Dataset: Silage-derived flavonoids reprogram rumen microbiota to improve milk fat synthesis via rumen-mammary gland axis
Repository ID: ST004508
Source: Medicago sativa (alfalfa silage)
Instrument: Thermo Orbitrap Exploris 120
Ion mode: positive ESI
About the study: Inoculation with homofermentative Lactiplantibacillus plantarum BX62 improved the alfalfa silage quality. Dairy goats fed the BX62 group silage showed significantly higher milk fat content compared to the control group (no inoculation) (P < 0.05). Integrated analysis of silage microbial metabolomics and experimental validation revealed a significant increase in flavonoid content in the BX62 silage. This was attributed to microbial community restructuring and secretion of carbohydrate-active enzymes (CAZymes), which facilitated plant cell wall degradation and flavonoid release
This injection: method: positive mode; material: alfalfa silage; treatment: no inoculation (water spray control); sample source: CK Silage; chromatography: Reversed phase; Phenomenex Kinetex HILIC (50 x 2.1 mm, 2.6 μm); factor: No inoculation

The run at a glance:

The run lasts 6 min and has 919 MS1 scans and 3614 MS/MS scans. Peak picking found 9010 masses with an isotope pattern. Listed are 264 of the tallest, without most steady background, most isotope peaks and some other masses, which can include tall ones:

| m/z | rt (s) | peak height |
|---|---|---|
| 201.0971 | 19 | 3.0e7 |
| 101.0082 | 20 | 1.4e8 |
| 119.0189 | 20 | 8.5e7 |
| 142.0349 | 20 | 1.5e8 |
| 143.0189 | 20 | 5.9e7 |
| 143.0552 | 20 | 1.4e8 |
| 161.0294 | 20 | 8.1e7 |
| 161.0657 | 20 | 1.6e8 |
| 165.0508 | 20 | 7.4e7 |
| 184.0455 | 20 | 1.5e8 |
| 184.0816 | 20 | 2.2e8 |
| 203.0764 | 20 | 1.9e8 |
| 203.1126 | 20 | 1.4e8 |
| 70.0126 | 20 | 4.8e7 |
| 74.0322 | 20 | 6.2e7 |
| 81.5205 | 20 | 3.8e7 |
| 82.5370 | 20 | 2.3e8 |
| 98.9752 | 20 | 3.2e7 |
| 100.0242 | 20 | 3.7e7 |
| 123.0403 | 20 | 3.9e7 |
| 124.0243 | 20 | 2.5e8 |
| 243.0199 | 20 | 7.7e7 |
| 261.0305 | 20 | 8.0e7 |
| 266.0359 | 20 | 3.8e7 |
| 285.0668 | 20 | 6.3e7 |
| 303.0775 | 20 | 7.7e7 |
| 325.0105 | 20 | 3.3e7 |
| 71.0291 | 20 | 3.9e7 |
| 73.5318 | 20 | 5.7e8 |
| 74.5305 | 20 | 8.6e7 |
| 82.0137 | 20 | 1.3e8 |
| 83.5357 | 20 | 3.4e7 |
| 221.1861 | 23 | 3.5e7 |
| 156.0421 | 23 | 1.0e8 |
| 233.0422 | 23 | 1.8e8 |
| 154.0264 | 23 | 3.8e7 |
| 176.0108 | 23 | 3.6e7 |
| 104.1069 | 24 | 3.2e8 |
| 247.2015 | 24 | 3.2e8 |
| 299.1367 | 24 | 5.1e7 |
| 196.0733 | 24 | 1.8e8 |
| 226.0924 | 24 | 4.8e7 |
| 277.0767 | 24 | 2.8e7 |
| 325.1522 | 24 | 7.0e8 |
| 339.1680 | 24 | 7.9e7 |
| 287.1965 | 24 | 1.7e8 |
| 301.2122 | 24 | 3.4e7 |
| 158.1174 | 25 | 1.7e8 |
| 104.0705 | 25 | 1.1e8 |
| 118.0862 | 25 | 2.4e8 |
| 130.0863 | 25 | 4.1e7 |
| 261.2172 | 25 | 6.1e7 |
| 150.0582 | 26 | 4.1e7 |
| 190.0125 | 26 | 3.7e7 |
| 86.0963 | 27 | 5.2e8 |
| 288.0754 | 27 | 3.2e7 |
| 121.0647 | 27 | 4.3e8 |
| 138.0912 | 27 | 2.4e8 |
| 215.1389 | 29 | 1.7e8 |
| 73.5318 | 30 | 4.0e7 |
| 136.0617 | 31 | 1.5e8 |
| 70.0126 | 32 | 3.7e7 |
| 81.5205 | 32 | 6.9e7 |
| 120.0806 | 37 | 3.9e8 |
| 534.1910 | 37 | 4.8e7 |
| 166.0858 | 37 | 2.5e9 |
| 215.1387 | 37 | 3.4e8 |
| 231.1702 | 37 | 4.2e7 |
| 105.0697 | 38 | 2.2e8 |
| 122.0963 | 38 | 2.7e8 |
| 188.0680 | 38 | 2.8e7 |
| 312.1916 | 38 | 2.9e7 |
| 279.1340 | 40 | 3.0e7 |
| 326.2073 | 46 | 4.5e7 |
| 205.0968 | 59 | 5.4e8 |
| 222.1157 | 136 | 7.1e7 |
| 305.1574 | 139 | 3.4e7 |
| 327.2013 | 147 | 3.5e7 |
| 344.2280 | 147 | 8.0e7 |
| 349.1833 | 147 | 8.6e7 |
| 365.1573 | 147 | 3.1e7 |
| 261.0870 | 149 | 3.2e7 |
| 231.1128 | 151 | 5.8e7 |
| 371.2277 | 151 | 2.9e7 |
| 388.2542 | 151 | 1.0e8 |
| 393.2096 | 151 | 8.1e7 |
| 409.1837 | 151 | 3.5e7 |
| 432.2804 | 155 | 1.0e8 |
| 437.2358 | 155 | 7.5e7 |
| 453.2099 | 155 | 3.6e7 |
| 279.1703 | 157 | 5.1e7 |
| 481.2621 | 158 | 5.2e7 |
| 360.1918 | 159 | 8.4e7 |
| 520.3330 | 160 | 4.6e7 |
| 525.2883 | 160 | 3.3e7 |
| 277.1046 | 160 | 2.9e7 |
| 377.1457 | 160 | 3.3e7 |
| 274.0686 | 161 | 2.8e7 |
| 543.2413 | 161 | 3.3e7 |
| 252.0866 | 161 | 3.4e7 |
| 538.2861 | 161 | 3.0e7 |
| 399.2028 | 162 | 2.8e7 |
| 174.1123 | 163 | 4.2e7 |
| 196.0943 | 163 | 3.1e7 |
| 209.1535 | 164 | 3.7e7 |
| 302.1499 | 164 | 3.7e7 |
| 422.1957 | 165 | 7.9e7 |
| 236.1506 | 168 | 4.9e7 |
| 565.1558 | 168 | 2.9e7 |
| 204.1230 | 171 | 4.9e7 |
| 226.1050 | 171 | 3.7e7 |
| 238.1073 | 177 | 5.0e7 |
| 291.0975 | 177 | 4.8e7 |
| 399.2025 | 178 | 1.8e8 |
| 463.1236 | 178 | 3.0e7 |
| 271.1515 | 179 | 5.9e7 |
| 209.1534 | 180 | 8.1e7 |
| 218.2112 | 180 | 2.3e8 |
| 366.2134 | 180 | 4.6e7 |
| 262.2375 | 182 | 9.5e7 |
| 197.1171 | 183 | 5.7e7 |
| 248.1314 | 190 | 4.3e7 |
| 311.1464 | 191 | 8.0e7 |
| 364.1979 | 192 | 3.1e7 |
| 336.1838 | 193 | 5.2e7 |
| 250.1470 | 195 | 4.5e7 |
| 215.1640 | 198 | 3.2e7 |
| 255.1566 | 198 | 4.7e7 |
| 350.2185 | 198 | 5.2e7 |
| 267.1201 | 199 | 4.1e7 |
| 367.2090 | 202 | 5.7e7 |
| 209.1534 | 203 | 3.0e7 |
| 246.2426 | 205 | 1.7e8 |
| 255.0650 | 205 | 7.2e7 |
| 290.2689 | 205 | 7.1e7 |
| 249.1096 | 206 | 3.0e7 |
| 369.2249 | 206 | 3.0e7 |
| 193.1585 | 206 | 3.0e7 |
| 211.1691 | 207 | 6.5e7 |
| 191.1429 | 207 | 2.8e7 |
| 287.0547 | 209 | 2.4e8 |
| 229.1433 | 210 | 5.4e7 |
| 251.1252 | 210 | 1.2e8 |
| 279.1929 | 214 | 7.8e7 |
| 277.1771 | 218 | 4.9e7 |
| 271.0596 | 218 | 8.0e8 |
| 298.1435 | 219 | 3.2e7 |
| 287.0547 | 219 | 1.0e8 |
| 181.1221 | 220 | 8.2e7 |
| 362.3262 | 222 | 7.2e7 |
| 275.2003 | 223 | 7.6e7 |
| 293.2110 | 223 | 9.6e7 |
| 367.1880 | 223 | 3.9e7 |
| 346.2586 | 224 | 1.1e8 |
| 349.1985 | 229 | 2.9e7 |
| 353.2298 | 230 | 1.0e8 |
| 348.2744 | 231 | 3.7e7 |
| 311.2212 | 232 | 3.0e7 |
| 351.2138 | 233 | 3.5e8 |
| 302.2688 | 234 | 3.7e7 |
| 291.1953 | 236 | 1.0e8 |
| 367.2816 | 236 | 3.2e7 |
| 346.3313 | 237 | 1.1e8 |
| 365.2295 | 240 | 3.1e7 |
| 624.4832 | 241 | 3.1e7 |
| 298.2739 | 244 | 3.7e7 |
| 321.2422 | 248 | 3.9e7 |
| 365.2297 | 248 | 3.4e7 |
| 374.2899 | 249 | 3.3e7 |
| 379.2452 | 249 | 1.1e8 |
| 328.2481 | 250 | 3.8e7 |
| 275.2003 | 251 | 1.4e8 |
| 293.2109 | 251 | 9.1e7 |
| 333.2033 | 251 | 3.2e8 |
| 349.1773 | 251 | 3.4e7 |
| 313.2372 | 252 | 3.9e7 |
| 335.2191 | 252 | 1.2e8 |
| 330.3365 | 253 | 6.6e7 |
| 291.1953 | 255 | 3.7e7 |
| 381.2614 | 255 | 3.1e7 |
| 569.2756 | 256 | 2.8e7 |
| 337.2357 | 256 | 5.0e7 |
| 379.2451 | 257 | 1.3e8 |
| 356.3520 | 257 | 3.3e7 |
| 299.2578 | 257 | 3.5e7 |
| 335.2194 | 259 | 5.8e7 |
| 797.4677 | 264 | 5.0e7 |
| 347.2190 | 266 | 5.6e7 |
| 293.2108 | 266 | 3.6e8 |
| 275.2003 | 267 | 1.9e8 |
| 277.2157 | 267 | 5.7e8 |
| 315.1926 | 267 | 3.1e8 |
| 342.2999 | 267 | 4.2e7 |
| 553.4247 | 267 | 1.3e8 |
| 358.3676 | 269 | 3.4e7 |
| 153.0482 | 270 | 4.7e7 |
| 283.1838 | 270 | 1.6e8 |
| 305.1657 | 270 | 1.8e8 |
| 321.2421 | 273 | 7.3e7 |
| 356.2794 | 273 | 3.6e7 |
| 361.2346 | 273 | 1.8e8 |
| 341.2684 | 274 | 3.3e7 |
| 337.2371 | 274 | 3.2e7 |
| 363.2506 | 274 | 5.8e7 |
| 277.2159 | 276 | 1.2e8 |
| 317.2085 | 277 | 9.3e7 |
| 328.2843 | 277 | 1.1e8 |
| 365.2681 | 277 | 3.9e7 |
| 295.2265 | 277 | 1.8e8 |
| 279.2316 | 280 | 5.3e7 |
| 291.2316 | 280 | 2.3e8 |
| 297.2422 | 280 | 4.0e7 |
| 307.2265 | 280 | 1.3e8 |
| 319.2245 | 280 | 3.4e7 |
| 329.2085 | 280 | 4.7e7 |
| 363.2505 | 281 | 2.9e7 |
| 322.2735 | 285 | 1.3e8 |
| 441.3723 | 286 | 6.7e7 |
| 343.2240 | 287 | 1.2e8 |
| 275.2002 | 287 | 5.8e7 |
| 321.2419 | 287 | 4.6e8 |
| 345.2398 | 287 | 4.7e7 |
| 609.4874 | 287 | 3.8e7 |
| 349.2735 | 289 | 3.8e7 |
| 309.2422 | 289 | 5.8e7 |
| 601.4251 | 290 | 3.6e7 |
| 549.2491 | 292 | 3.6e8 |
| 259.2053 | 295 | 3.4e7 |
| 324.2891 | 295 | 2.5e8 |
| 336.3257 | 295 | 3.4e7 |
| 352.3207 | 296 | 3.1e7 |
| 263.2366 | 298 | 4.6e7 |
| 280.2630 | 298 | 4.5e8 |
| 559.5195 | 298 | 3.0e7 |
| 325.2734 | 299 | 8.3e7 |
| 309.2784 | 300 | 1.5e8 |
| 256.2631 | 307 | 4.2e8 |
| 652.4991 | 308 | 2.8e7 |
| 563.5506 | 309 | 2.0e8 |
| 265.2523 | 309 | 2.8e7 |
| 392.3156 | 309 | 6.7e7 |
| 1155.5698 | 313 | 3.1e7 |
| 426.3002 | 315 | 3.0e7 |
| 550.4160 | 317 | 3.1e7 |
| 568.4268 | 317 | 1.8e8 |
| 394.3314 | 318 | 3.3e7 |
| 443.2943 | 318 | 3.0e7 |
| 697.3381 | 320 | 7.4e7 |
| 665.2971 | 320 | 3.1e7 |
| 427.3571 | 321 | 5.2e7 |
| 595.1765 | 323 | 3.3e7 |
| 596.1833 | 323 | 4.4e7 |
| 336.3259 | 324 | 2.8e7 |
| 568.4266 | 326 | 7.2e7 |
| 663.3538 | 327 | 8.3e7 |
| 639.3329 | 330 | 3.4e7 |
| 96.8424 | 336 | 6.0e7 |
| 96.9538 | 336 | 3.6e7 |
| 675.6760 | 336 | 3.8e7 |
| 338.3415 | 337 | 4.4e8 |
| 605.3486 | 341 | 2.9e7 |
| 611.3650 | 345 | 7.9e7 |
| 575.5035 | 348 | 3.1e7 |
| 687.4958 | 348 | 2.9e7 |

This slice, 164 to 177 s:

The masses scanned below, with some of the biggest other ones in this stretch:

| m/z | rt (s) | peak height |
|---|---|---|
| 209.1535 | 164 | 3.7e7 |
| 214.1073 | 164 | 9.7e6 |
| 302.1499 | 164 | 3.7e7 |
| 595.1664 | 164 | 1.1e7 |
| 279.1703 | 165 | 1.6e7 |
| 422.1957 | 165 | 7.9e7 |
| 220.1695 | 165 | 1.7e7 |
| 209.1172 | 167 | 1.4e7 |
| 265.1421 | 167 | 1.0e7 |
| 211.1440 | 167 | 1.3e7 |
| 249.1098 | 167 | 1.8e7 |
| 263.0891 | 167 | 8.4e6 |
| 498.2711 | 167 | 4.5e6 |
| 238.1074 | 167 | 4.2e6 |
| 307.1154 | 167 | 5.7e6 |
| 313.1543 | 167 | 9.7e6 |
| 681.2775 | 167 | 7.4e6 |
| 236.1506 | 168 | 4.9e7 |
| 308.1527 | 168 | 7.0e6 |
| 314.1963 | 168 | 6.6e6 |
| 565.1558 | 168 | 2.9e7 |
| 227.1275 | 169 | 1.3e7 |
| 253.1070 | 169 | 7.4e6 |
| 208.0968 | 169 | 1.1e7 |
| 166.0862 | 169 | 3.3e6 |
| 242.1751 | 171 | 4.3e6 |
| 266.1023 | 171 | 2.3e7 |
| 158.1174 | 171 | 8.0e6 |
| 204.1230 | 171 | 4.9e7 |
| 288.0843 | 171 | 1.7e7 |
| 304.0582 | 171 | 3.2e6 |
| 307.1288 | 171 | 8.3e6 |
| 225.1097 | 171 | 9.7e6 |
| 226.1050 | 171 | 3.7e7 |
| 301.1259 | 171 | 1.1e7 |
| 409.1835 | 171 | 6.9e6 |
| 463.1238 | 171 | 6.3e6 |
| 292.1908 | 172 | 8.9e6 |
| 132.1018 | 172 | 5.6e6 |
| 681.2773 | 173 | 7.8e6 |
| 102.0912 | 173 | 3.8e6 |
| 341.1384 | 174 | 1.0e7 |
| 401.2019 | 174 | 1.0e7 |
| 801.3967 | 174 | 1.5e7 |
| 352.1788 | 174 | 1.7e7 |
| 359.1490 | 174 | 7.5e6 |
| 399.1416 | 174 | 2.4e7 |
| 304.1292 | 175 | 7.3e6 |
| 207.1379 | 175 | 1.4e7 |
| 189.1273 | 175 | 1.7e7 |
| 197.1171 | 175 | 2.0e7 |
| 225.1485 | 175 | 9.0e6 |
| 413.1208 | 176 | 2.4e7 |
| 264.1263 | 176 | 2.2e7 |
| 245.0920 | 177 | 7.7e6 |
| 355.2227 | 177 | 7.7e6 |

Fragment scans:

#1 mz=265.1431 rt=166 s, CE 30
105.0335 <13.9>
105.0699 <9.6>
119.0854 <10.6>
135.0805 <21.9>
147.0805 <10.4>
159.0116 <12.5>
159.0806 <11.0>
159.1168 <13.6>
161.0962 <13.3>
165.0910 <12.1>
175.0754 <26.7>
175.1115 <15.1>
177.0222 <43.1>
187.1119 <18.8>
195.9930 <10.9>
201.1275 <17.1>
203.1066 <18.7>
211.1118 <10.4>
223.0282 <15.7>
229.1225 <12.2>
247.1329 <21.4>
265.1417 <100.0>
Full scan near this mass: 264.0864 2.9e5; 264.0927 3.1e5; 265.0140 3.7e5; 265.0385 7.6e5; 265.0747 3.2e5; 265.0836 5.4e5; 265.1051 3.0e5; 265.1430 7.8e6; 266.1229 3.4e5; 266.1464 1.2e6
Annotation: Mass differences fit H2O to 247.1329, 2 H2O to 229.1225, CH2O2 + H2O to 201.1275, C6H10O4 to 119.0854. Low-mass fragments fit 159.1168 C12H15+, 135.0805 C9H11O+, 119.0854 C9H11+, 105.0699 C8H9+.

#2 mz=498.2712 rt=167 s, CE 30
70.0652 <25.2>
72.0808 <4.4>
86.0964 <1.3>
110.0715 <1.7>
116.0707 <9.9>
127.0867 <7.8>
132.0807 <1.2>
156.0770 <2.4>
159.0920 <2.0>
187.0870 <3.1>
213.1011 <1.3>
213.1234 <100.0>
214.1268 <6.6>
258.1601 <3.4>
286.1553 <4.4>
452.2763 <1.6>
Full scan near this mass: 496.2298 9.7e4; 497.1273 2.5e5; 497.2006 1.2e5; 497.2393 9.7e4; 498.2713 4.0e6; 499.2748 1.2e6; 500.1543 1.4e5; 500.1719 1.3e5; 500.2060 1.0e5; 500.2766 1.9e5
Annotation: C26H36N5O5+; most likely C26H35N5O5 as [M+H]+. No structure assigned.
Peak formulas, by exact mass:
286.1553: C16H20N3O2+
213.1234: C10H17N2O3+
127.0867: C6H11N2O+
116.0707: C5H10NO2+
72.0808: C4H10N+
70.0652: C4H8N+
Structure candidates for C26H35N5O5 [M+H]+, most likely first:
CC(C)C(N)C(=O)NC(Cc1c[nH]c2ccccc12)C(=O)N1CCCC1C(=O)N1CCCC1C(=O)O (in silico) 22%
other 78%

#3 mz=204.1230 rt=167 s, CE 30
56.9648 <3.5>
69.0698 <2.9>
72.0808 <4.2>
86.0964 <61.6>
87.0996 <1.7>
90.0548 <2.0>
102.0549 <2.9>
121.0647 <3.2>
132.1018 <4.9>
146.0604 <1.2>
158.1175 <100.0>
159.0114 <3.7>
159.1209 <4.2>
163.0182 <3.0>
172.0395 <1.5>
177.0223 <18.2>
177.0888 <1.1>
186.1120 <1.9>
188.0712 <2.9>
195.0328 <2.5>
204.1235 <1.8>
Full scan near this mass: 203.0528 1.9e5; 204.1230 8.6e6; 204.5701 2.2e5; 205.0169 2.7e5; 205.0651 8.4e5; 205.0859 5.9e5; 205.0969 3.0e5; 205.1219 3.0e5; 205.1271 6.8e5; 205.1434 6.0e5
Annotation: The ion is C9H18NO4+. Likely class: Carboxylic acids and derivatives.
Peak formulas, by exact mass:
204.1235: C9H18NO4+ (precursor)
158.1175: C8H16NO2+ (loss of CH2O2)
132.1018: C6H14NO2+ (loss of C3H4O2)
86.0964: C5H12N+ (loss of C4H6O4)
72.0808: C4H10N+ (loss of C5H8O4)

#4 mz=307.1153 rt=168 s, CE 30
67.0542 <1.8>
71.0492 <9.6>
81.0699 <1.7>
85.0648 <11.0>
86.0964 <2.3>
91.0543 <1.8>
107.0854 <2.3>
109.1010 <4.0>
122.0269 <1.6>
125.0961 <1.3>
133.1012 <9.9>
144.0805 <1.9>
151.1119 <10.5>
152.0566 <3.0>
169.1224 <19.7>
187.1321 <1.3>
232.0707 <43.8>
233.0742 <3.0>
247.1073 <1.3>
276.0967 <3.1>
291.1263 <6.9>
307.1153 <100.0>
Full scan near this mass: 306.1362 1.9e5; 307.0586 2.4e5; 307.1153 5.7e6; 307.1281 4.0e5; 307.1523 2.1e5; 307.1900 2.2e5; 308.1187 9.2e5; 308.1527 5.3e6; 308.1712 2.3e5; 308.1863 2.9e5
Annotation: C14H20NaO6+; most likely C14H20O6 as [M+Na]+. No structure assigned.
Peak formulas, by exact mass:
307.1153: C14H20NaO6+ (precursor)
232.0707: C11H13NaO4+•
169.1224: C10H17O2+ (loss of C4H3NaO4)
151.1119: C10H15O+ (loss of C4H5NaO5)
133.1012: C10H13+ (loss of C4H7NaO6)
109.1010: C8H13+ (loss of C6H7NaO6)
107.0854: C8H11+
85.0648: C5H9O+
71.0492: C4H7O+
67.0542: C5H7+
Structure candidates for C14H20O6 [M+Na]+, most likely first:
COc1cc(C=CCO)cc(OC)c1OC(CO)CO 47%
other 53%

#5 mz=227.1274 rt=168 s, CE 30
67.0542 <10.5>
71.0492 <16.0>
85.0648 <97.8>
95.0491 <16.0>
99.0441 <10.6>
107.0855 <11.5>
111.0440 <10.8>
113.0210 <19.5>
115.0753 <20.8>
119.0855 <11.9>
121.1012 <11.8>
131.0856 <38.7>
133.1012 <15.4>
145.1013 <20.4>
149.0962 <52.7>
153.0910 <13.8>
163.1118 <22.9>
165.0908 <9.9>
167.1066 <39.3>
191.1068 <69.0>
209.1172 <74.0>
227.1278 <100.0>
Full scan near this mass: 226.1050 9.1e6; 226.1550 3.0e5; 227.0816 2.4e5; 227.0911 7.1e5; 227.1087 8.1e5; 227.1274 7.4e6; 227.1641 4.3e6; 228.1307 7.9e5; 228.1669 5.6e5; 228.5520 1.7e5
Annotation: [M+H]+ of C12H18O4. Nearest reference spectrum 12-hydroxyjasmonic acid, O=C(O)CC1CCC(=O)C1CC=CCCO; the fit is partial, so an isomer is as likely.
Peak formulas, by exact mass:
227.1278: C12H19O4+ (precursor)
209.1172: C12H17O3+ (loss of H2O)
191.1068: C12H15O2+ (loss of 2 H2O)
167.1066: C10H15O2+ (loss of C2H4O2)
165.0908: C10H13O2+ (loss of C2H6O2)
163.1118: C11H15O+ (loss of CH2O2 + H2O)
149.0962: C10H13O+ (loss of C2H6O3)
145.1013: C11H13+
131.0856: C10H11+
119.0855: C9H11+ (loss of C3H8O4)
111.0440: C6H7O2+ (loss of C6H12O2)
85.0648: C5H9O+ (loss of C7H10O3)
71.0492: C4H7O+ (loss of C8H12O3)
67.0542: C5H7+ (loss of C7H12O4)

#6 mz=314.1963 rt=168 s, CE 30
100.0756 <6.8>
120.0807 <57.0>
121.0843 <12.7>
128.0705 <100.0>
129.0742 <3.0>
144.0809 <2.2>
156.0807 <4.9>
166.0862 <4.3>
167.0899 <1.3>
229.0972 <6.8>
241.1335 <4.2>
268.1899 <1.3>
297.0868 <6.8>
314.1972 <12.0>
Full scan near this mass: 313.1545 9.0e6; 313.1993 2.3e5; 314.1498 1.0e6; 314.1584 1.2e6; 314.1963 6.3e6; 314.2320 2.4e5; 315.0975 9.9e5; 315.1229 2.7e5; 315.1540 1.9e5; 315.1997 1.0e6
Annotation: Best formula C16H27NO5 as [M+H]+; not identified further.
Peak formulas, by exact mass:
314.1972: C16H28NO5+ (precursor)
166.0862: C9H12NO2+ (loss of C7H16O3)
156.0807: C11H10N+
128.0705: C6H10NO2+ (loss of C10H18O3)
120.0807: C8H10N+ (loss of C8H18O5)
100.0756: C5H10NO+

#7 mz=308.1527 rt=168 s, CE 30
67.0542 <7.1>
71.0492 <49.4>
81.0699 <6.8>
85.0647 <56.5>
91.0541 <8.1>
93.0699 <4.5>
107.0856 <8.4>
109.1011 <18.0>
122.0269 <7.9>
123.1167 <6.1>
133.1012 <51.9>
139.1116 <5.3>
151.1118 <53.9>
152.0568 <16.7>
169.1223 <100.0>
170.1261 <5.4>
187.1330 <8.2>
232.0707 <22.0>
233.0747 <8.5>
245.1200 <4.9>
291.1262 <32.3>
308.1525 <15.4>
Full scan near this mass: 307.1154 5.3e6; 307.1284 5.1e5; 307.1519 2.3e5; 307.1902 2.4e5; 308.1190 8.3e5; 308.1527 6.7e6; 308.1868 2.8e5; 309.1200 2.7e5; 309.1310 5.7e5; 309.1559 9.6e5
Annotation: The ion is C13H26NO5S+.
Peak formulas, by exact mass:
308.1525: C13H26NO5S+ (precursor)
291.1262: C13H23O5S+ (loss of NH3)
245.1200: C12H21O3S+ (loss of CH5NO2)
187.1330: C10H19O3+ (loss of C3H7NO2S)
169.1223: C10H17O2+ (loss of C3H9NO3S)
151.1118: C10H15O+
139.1116: C9H15O+ (loss of C4H11NO4S)
133.1012: C10H13+
123.1167: C9H15+ (loss of C4H11NO5S)
122.0269: C3H8NO2S+ (loss of C10H18O3)
109.1011: C8H13+ (loss of C5H13NO5S)
107.0856: C8H11+
93.0699: C7H9+
91.0541: C7H7+
85.0647: C5H9O+
81.0699: C6H9+
71.0492: C4H7O+
67.0542: C5H7+

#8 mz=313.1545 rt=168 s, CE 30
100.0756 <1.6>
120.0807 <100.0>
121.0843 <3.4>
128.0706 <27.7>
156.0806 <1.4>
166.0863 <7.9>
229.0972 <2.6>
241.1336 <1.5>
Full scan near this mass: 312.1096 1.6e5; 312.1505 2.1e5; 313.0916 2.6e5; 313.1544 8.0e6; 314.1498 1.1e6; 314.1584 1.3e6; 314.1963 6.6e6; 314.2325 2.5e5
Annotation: [M+H]+ of C18H20N2O3: Phe-Phe, NC(Cc1ccccc1)C(=O)NC(Cc1ccccc1)C(=O)O, or an isomer much like it. Likely class: Carboxylic acids and derivatives.
Peak formulas, by exact mass:
166.0863: C9H12NO2+ (loss of C9H9NO)
128.0706: C6H10NO2+ (loss of C12H11NO)
120.0807: C8H10N+ (loss of C10H11NO3)

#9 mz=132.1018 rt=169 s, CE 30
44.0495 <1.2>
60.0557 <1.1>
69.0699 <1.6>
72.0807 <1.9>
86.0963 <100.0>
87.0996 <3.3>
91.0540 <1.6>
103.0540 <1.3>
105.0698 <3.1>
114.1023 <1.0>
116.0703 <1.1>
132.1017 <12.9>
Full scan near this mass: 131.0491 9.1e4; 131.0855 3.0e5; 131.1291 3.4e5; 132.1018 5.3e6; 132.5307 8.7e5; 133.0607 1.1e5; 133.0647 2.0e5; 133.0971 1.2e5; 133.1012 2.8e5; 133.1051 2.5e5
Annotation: The ion is C6H14NO2+.
Peak formulas, by exact mass:
132.1017: C6H14NO2+ (precursor)
86.0963: C5H12N+ (loss of CH2O2)

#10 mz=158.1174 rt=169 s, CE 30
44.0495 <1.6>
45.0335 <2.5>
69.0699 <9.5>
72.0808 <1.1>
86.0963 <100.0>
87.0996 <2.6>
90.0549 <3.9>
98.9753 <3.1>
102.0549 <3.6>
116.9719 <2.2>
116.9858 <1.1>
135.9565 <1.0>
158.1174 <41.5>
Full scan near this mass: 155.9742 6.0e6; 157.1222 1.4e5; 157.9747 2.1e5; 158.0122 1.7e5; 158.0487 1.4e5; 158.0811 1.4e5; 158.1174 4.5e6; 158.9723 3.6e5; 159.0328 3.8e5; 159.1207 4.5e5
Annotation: Appears at about the same time as scan 3, which has this ion among its fragments, so it may be a piece broken off in the ion source. Going by this scan only: The ion is C8H16NO2+. May be an in-source fragment.
Peak formulas, by exact mass:
158.1174: C8H16NO2+ (precursor)
86.0963: C5H12N+ (loss of C3H4O2)
69.0699: C5H9+ (loss of C3H7NO2)

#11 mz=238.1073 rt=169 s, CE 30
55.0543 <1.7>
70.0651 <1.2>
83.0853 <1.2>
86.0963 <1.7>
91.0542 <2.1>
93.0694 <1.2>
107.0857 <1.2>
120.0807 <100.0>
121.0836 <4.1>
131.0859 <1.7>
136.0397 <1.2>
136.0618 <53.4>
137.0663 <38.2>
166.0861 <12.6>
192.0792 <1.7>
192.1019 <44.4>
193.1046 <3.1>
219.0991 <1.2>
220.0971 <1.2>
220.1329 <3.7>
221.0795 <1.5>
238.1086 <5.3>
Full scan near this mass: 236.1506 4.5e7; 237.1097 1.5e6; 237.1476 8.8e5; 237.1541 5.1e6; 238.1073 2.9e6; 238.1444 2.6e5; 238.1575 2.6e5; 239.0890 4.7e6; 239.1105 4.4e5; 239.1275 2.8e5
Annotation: C12H16NO4+; most likely C12H15NO4 as [M+H]+. No structure assigned.
Peak formulas, by exact mass:
238.1086: C12H16NO4+ (precursor)
192.1019: C11H14NO2+ (loss of CH2O2)
166.0861: C9H12NO2+ (loss of C3H4O2)
120.0807: C8H10N+ (loss of C4H6O4)
Structure candidates for C12H15NO4 [M+H]+, most likely first:
N-lactoyl-phenylalanine, CC(O)C(=O)NC(Cc1ccccc1)C(=O)O 27%
other 73%

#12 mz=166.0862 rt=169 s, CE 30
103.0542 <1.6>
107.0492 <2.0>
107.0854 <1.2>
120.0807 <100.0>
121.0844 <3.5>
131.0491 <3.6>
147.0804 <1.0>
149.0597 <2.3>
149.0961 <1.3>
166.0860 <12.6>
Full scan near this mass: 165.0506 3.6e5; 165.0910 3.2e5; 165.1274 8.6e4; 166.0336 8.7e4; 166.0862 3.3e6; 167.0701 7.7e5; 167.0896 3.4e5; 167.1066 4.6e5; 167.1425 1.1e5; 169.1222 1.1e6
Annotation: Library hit: Phenylalanine; C9H11NO2; [M+H]+; NC(Cc1ccccc1)C(=O)O.
Peak formulas, by exact mass:
166.0860: C9H12NO2+ (precursor)
149.0597: C9H9O2+ (loss of NH3)
131.0491: C9H7O+ (loss of H2O + NH3)
120.0807: C8H10N+ (loss of CH2O2)
107.0492: C7H7O+ (loss of C2H5NO)
103.0542: C8H7+ (loss of CH5NO2)

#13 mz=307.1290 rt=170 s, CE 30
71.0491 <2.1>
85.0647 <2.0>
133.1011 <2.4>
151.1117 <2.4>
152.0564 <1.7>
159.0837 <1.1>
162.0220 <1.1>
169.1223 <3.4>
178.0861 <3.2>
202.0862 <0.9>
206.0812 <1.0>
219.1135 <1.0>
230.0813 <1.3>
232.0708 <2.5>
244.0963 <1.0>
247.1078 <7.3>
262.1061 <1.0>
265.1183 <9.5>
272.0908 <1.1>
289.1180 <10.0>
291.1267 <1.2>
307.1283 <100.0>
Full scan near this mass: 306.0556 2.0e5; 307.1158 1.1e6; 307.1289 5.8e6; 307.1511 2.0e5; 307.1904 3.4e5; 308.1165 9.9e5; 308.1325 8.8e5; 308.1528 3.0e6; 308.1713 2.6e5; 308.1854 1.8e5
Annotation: Tentative composition C15H19N2O5+.
Peak formulas, by exact mass:
307.1283: C15H19N2O5+ (precursor)
289.1180: C15H17N2O4+ (loss of H2O)
272.0908: C15H14NO4+ (loss of H2O + NH3)
265.1183: C13H17N2O4+ (loss of C2H2O)
247.1078: C13H15N2O3+ (loss of C2H4O2)
244.0963: C14H14NO3+ (loss of CH5NO2)
230.0813: C13H12NO3+ (loss of C2H7NO2)
219.1135: C12H15N2O2+ (loss of C3H4O3)
206.0812: C11H12NO3+ (loss of C4H7NO2)
202.0862: C12H12NO2+ (loss of C3H7NO3)
178.0861: C10H12NO2+ (loss of C5H7NO3)
151.1117: C10H15O+ (loss of C5H4N2O4)
133.1011: C10H13+ (loss of C5H6N2O5)
85.0647: C5H9O+
71.0491: C4H7O+

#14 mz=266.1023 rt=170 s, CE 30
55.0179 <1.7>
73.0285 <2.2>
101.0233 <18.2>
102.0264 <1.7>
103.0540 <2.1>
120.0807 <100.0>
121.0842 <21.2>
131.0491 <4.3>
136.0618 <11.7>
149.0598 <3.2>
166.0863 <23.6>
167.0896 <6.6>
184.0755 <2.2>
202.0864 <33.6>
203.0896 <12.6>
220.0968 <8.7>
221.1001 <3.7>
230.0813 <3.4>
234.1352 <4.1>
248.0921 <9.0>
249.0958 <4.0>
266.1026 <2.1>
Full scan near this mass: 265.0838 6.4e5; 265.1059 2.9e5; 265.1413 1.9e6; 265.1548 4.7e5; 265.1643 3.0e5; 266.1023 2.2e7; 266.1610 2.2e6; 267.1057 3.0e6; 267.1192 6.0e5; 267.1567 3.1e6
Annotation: [M+H]+ of C13H15NO5, probably N-succinyl-phenylalanine, O=C(O)CCC(=O)NC(Cc1ccccc1)C(=O)O.
Peak formulas, by exact mass:
266.1026: C13H16NO5+ (precursor)
248.0921: C13H14NO4+ (loss of H2O)
220.0968: C12H14NO3+ (loss of CH2O2)
202.0864: C12H12NO2+ (loss of CH2O2 + H2O)
166.0863: C9H12NO2+ (loss of C4H4O3)
131.0491: C9H7O+ (loss of C4H9NO4)
120.0807: C8H10N+ phenylalanine immonium
101.0233: C4H5O3+ (loss of C9H11NO2)
Structure candidates for C13H15NO5 [M+H]+, most likely first:
N-succinyl-phenylalanine, O=C(O)CCC(=O)NC(Cc1ccccc1)C(=O)O 73%
other 27%

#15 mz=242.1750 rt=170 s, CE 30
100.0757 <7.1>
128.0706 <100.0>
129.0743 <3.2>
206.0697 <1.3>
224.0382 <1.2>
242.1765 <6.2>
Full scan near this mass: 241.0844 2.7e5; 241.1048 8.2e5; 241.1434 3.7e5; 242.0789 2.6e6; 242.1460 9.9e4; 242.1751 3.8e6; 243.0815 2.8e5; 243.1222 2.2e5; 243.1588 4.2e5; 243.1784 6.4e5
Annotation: C13H24NO3+; most likely C13H23NO3 as [M+H]+. No structure assigned.
Peak formulas, by exact mass:
242.1765: C13H24NO3+ (precursor)
128.0706: C6H10NO2+ (loss of C7H14O)
100.0757: C5H10NO+ (loss of C8H14O2)

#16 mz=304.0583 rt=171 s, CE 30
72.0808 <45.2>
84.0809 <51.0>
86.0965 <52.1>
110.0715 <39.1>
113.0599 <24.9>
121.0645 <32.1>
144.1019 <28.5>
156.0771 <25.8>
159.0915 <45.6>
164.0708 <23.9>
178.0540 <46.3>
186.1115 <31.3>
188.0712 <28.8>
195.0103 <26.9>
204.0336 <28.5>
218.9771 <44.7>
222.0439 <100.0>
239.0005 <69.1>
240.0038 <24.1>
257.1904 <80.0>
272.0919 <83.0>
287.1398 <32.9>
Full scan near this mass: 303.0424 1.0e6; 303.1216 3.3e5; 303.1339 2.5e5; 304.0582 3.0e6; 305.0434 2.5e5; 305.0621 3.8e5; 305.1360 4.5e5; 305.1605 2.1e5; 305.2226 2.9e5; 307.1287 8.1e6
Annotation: Comes out with scan 14, and together they fit one molecule, C13H15NO5, as [M+H]+ there and [M+K]+ here. So this ion is probably C13H15KNO5+.

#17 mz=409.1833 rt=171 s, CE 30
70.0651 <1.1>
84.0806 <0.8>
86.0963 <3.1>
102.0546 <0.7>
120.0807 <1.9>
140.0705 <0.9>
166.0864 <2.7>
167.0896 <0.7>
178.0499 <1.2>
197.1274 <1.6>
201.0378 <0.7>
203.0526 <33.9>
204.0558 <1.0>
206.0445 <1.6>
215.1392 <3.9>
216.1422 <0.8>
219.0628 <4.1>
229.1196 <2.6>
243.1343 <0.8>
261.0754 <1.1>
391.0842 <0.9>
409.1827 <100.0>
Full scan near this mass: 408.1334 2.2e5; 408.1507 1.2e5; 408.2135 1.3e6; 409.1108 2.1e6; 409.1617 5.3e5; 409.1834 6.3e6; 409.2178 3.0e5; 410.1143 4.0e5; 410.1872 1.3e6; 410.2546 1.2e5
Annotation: C19H30NaO8+; most likely C19H30O8 as [M+Na]+. No structure assigned.
Peak formulas, by exact mass:
409.1827: C19H30NaO8+ (precursor)
229.1196: C13H18NaO2+ (loss of C6H12O6)
219.0628: C10H12NaO4+ (loss of C9H18O4)
203.0526: C6H12NaO6+

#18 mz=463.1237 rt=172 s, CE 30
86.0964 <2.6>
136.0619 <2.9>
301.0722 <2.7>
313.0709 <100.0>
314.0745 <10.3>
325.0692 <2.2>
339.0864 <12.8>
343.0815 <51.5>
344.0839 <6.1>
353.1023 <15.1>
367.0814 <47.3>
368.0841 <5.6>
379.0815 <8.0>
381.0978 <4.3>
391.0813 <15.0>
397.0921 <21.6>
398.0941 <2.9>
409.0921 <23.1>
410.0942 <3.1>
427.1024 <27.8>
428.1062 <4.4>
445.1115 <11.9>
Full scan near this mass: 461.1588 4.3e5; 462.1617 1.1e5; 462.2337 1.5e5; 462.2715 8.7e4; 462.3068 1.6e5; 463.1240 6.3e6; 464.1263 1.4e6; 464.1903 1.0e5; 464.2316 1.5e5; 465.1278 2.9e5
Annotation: The ion is C22H23O11+. Likely class: Flavonoids.
Peak formulas, by exact mass:
427.1024: C22H19O9+ (loss of 2 H2O)
409.0921: C22H17O8+ (loss of 3 H2O)
397.0921: C21H17O8+
391.0813: C22H15O7+
381.0978: C21H17O7+
379.0815: C21H15O7+
367.0814: C20H15O7+
353.1023: C20H17O6+ (loss of C2H6O5)
343.0815: C18H15O7+ (loss of C4H8O4)
339.0864: C19H15O6+ (loss of C3H8O5)
313.0709: C17H13O6+ (loss of C5H10O5)

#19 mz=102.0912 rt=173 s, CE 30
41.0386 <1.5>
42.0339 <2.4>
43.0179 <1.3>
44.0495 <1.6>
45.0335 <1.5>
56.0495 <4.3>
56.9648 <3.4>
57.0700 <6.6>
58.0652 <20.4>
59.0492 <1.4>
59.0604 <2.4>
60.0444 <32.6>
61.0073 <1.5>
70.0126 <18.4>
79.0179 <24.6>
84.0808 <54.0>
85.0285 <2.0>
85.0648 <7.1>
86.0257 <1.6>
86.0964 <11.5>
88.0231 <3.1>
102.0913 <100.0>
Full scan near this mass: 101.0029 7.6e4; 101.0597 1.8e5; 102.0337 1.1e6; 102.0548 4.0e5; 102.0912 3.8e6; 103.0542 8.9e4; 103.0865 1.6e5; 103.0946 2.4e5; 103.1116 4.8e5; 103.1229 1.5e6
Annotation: The ion is C5H12NO+.
Peak formulas, by exact mass:
102.0913: C5H12NO+ (precursor)
85.0648: C5H9O+ (loss of NH3)
84.0808: C5H10N+ (loss of H2O)
60.0444: C2H6NO+ (loss of C3H6)
58.0652: C3H8N+ (loss of C2H4O)
57.0700: C4H9+ (loss of CH3NO)
56.0495: C3H6N+ (loss of C2H6O)
42.0339: C2H4N+ (loss of C3H8O)

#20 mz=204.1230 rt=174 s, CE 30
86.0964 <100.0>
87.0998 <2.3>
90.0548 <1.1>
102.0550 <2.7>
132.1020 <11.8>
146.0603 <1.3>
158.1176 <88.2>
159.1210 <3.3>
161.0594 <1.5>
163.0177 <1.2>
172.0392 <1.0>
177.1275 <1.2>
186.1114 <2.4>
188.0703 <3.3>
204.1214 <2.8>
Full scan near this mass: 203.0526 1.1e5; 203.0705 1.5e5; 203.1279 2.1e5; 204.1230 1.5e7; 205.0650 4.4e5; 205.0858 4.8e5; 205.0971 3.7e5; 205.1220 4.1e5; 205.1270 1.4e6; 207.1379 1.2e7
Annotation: The ion is C9H18NO4+. Likely class: Carboxylic acids and derivatives.
Peak formulas, by exact mass:
204.1214: C9H18NO4+ (precursor)
158.1176: C8H16NO2+ (loss of CH2O2)
132.1020: C6H14NO2+ (loss of C3H4O2)
86.0964: C5H12N+ (loss of C4H6O4)

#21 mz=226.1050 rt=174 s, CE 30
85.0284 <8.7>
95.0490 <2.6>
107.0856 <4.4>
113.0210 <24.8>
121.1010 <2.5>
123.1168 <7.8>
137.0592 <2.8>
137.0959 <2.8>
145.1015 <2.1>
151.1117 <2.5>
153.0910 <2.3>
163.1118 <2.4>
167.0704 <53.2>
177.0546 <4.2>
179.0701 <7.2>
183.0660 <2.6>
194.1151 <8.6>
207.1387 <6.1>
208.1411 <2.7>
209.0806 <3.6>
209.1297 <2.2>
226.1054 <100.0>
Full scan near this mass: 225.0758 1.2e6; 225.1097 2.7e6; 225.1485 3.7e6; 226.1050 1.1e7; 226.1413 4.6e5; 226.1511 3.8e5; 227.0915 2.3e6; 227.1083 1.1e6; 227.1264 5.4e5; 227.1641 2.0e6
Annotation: C9H17NNaO4+; most likely C9H17NO4 as [M+Na]+. No structure assigned. This ion alone may not settle the call.
Peak formulas, by exact mass:
226.1054: C9H17NNaO4+ (precursor)
167.0704: C9H11O3+
153.0910: C9H13O2+
137.0959: C9H13O+
137.0592: C8H9O2+
123.1168: C9H15+ (loss of H2NNaO4)
121.1010: C9H13+
113.0210: C3H6NaO3+ (loss of C6H11NO)
107.0856: C8H11+
95.0490: C6H7O+
85.0284: C4H5O2+ (loss of C5H12NNaO2)

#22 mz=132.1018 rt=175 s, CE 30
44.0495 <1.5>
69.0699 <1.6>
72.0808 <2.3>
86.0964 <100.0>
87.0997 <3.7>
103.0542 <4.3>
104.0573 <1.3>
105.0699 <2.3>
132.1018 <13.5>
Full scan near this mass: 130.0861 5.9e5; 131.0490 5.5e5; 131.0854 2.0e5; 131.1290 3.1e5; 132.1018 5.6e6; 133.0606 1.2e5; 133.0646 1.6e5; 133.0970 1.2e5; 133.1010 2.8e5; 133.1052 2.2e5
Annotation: C6H14NO2+; most likely C6H13NO2 as [M+H]+. No structure assigned.
Peak formulas, by exact mass:
132.1018: C6H14NO2+ (precursor)
86.0964: C5H12N+ (loss of CH2O2)
Structure candidates for C6H13NO2 [M+H]+, most likely first:
2-(propylamino)propanoic acid, CCCNC(C)C(=O)O 7%
Leucine, CC(C)CC(N)C(=O)O 7%
other 86%

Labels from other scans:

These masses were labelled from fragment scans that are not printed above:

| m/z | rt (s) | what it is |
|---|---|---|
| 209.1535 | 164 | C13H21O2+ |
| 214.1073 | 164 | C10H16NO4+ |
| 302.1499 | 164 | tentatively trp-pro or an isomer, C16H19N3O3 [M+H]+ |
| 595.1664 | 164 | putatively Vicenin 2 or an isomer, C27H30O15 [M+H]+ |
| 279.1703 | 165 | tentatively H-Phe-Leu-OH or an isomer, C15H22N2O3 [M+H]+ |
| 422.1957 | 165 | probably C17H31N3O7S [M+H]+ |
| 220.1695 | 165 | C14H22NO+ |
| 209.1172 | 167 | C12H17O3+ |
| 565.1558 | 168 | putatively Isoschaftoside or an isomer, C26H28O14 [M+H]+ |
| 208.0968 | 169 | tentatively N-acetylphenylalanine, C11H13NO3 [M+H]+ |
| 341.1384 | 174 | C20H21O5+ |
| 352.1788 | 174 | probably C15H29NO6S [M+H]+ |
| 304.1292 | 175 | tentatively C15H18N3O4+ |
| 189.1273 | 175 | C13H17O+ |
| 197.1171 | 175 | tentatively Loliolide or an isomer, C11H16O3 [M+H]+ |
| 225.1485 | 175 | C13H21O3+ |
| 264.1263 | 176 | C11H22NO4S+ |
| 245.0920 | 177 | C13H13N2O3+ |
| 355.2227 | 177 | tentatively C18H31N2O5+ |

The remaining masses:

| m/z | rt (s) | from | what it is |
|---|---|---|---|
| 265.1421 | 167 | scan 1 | unassigned |
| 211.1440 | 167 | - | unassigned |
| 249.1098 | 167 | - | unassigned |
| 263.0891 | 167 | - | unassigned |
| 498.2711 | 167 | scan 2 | probably C26H35N5O5 [M+H]+ |
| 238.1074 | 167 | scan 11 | probably C12H15NO4 [M+H]+ |
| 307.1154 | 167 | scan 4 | probably C14H20O6 [M+Na]+ |
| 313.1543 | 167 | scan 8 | Phe-Phe or an isomer, C18H20N2O3 [M+H]+ |
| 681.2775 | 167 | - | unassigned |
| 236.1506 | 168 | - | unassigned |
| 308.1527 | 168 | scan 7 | C13H26NO5S+ |
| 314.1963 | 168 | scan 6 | probably C16H27NO5 [M+H]+ |
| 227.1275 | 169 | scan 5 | tentatively 12-hydroxyjasmonic acid or an isomer, C12H18O4 [M+H]+ |
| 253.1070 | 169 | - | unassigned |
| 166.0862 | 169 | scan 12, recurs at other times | putatively Phenylalanine, C9H11NO2 [M+H]+ (perhaps background, or a peak's tail) |
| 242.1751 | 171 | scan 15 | probably C13H23NO3 [M+H]+ |
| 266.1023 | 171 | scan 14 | likely N-succinyl-phenylalanine, C13H15NO5 [M+H]+ |
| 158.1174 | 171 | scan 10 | C8H16NO2+ |
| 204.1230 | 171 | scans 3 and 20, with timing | probably [M+H]+ of the molecule that gives 226.1050 (C9H17NO4) |
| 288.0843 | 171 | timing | probably [M+Na]+ of the molecule that gives 266.1023 (likely N-succinyl-phenylalanine) |
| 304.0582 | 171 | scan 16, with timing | probably [M+K]+ of the molecule that gives 266.1023 (likely N-succinyl-phenylalanine) |
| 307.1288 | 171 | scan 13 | tentatively C15H19N2O5+ |
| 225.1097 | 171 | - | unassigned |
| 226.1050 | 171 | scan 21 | probably C9H17NO4 [M+Na]+ |
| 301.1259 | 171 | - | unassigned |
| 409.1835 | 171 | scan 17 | probably C19H30O8 [M+Na]+ |
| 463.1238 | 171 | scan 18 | C22H23O11+ |
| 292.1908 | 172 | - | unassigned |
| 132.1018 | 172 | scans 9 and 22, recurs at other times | probably C6H13NO2 [M+H]+ (perhaps background, or a peak's tail) |
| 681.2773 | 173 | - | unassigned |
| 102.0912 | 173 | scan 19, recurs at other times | C5H12NO+ (perhaps background, or a peak's tail) |
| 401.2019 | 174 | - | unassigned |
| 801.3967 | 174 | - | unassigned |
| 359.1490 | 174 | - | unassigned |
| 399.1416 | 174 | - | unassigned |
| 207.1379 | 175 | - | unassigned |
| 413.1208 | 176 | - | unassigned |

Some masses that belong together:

- At 171 s, 3 masses probably come from one molecule, likely N-succinyl-phenylalanine (C13H15NO5): 266.1023 [M+H]+, 288.0843 [M+Na]+ and 304.0582 [M+K]+.
- At 171 s, 2 masses probably come from one molecule, C9H17NO4: 226.1050 [M+Na]+ and 204.1230 [M+H]+.